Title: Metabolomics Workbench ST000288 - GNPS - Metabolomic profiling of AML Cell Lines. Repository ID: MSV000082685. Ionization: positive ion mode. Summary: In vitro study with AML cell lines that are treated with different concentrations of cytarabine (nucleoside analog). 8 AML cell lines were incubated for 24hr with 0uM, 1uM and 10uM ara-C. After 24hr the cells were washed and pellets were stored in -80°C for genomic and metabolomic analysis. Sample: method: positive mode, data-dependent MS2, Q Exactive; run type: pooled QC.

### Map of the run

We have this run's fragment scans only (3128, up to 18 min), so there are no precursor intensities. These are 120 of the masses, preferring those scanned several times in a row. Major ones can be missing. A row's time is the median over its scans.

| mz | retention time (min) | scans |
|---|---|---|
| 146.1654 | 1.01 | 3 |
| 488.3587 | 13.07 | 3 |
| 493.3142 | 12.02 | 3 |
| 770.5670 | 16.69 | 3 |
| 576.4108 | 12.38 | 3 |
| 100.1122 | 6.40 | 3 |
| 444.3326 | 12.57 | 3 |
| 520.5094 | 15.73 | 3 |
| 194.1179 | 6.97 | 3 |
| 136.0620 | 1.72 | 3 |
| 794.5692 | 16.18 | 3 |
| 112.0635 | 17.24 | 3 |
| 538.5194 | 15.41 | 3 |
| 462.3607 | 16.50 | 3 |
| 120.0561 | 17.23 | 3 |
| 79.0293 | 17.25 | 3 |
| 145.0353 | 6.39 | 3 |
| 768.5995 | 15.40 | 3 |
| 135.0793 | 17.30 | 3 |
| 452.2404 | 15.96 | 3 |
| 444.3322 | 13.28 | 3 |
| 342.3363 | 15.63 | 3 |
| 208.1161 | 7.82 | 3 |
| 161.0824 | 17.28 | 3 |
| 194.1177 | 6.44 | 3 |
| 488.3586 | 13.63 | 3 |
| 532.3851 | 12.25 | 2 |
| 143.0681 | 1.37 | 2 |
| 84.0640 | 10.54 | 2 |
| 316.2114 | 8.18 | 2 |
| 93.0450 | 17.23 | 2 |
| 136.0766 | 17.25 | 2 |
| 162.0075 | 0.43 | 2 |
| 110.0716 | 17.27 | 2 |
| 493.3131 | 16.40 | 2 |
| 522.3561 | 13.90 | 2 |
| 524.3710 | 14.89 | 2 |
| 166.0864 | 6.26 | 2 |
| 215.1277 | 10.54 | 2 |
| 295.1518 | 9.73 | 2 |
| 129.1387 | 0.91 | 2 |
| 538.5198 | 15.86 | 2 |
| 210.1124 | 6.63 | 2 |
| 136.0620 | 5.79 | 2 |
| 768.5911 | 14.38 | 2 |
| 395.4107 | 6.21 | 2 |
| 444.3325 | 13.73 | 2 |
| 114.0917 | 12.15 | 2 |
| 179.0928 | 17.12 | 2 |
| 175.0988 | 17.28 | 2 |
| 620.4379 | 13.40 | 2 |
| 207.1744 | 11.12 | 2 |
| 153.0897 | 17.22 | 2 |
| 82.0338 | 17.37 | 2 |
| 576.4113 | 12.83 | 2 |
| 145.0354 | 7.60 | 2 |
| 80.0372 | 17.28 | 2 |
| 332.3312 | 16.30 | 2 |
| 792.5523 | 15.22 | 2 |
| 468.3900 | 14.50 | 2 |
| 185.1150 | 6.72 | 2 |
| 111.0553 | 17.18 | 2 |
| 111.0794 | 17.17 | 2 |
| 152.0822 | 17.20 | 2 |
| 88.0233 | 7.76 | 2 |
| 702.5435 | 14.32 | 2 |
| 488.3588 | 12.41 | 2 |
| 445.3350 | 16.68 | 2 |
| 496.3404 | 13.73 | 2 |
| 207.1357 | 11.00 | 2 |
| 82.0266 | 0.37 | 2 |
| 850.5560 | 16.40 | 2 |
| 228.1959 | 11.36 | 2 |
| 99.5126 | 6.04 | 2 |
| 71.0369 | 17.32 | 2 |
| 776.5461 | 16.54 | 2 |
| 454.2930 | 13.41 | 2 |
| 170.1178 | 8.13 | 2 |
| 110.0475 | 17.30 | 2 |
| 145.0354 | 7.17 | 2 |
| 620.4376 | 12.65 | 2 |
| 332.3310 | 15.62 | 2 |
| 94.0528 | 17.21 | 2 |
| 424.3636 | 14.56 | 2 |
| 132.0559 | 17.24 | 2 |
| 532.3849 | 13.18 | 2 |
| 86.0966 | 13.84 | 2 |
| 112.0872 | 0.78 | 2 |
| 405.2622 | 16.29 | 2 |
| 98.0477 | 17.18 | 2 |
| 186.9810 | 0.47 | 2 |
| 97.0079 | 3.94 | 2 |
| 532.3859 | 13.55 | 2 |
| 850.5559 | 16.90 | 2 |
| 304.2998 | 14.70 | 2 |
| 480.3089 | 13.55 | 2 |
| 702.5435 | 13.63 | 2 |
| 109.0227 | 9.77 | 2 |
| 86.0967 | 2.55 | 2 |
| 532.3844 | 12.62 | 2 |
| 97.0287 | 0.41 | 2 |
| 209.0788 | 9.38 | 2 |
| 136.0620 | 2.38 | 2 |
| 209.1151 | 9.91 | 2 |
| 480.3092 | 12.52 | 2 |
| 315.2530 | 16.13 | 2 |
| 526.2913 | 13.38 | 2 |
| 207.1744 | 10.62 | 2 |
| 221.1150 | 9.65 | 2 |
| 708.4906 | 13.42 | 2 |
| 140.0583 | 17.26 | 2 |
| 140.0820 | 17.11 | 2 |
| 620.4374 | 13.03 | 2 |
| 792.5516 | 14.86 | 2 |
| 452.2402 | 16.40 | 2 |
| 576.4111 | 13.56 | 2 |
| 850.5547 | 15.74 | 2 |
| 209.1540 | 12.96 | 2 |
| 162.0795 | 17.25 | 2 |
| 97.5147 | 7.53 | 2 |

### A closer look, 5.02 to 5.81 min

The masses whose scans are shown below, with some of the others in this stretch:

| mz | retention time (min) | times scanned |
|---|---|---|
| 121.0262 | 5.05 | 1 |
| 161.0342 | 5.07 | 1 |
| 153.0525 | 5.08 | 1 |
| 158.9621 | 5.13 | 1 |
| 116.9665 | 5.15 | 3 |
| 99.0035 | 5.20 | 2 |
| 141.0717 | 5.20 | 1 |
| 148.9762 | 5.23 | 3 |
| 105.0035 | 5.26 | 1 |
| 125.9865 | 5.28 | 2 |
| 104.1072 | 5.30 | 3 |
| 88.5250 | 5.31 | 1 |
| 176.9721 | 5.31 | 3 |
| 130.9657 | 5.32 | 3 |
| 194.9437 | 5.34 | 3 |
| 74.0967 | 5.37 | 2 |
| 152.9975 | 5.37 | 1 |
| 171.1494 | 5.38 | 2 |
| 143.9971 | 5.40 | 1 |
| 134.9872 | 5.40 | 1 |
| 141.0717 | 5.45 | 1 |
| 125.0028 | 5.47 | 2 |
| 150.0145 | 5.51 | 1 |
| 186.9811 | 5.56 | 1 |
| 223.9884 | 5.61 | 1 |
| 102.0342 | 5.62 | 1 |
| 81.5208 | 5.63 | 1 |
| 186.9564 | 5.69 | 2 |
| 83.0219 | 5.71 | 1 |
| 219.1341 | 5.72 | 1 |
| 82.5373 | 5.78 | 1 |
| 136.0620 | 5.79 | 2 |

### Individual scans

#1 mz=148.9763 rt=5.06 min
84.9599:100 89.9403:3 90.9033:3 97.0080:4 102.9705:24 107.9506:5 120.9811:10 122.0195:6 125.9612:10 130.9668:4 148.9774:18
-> Likely inorganic or metal-containing ion. (p = 0.80)

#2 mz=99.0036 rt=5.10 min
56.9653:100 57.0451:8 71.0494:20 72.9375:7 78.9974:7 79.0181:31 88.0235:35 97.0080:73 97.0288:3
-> No formula scored well. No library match.

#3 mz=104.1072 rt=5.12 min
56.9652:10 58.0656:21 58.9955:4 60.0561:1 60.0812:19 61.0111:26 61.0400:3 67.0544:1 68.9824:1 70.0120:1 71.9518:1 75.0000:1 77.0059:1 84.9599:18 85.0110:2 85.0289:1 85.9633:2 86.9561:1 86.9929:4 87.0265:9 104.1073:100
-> Ion formula probably C5H14NO+.

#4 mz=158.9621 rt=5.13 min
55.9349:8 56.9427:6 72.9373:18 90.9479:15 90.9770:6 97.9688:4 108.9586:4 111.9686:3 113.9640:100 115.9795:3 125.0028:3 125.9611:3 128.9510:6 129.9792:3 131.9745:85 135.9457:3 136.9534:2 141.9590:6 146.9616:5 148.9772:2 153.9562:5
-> Likely salt cluster ion. (p = 0.80)

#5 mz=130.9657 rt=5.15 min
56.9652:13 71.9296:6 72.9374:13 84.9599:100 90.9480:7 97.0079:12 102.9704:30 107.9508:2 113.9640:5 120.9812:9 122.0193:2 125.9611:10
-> Likely inorganic or metal-containing ion. (p = 0.80)

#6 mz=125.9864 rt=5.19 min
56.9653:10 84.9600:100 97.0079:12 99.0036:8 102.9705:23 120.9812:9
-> Likely inorganic or metal-containing ion. (p = 0.80)

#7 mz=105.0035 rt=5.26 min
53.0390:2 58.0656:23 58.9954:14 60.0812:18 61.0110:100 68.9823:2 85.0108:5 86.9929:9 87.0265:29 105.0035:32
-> No formula scored well. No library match.

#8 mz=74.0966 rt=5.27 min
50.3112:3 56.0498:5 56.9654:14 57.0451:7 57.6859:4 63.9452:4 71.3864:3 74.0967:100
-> Ion formula probably C4H12N+.

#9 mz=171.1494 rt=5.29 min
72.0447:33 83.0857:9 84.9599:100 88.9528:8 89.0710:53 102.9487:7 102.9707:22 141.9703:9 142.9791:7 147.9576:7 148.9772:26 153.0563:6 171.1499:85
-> Ion formula probably C9H19N2O+.

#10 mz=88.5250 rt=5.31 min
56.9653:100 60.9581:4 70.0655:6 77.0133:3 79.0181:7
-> No formula scored well. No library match.

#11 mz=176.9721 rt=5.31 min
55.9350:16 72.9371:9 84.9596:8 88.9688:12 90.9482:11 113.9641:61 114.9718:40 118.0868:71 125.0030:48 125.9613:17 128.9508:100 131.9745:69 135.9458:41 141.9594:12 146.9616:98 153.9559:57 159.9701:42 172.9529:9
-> Likely inorganic or metal-containing ion. (p = 0.80)

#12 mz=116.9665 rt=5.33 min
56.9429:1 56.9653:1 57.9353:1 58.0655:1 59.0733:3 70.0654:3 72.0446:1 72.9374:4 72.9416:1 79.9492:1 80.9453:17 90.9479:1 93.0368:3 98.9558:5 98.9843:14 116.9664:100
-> Likely inorganic or metal-containing ion. (p = 0.80)

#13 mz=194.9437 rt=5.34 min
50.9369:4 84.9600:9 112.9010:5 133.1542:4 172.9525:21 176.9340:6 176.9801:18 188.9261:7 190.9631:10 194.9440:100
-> Likely inorganic or metal-containing ion. (p = 0.80)

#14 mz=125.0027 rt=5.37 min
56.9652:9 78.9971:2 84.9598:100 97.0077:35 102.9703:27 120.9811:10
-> Likely inorganic or metal-containing ion. (p = 0.80)

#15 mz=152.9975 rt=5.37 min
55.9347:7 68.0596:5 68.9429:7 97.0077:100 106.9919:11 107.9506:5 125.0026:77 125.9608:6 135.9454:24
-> Precursor loses CO to 125.0026, CH2O2 to 106.9919. No formula scored well. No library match.

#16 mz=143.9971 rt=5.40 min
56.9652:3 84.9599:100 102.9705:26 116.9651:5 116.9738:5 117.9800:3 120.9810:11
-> Likely inorganic or metal-containing ion. (p = 0.80)

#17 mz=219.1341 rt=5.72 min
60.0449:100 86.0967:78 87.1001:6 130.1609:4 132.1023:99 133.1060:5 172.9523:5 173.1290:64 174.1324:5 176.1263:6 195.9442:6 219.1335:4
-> Serylleucine, C9H18N2O4, [M+H]+, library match (level 2). SMILES CC(C)CC(NC(=O)C(N)CO)C(=O)O A positional isomer or stereoisomer could give the same spectrum.
Peak formulas, by exact mass: 60.0449: C2H6NO+; 86.0967: C5H12N+; 132.1023: C6H14NO2+ (loss of C3H5NO2); 173.1290: C8H17N2O2+ (loss of CH2O2); 219.1335: precursor

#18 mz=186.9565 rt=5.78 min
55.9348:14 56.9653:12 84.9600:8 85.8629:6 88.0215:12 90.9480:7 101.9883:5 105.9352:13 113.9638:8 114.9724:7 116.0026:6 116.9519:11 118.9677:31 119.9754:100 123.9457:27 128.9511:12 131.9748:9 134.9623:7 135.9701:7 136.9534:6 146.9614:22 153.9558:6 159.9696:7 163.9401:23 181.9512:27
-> Likely inorganic or metal-containing ion. (p = 0.80)

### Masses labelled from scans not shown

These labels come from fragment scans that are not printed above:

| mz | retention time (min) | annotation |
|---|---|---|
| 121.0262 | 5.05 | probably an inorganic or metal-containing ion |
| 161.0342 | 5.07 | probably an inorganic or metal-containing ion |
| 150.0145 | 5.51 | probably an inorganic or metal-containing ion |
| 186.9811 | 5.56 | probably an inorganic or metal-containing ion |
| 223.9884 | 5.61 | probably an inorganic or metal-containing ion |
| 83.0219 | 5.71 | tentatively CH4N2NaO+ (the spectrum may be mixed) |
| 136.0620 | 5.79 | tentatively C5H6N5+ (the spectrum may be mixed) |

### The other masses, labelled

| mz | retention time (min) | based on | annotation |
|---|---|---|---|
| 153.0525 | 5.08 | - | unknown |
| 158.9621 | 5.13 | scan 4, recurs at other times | probably a salt cluster ion (perhaps background, or a peak's tail) |
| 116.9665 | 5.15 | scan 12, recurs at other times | probably an inorganic or metal-containing ion (perhaps background, or a peak's tail) |
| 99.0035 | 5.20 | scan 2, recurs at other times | unknown (perhaps background, or a peak's tail) |
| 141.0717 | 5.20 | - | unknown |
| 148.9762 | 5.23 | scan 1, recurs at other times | probably an inorganic or metal-containing ion (perhaps background, or a peak's tail) |
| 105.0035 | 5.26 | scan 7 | unknown |
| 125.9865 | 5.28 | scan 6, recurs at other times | probably an inorganic or metal-containing ion (perhaps background, or a peak's tail) |
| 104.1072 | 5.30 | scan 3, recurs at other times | tentatively C5H14NO+ (perhaps background, or a peak's tail) |
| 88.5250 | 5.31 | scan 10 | unknown |
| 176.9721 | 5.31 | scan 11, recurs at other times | probably an inorganic or metal-containing ion (perhaps background, or a peak's tail) |
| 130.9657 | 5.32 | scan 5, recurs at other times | probably an inorganic or metal-containing ion (perhaps background, or a peak's tail) |
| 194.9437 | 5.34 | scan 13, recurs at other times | probably an inorganic or metal-containing ion (perhaps background, or a peak's tail) |
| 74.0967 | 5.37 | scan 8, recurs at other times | tentatively C4H12N+ (perhaps background, or a peak's tail) |
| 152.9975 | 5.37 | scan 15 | unknown |
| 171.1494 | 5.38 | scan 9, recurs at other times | tentatively C9H19N2O+ (perhaps background, or a peak's tail) |
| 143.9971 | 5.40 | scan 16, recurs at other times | probably an inorganic or metal-containing ion (perhaps background, or a peak's tail) |
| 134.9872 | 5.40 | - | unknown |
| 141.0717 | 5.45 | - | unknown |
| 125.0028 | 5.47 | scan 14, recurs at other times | probably an inorganic or metal-containing ion (perhaps background, or a peak's tail) |
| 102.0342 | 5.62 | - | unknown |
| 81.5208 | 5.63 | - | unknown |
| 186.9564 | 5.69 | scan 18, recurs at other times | probably an inorganic or metal-containing ion (perhaps background, or a peak's tail) |
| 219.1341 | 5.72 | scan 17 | putatively Serylleucine or an isomer, C9H18N2O4 [M+H]+ |
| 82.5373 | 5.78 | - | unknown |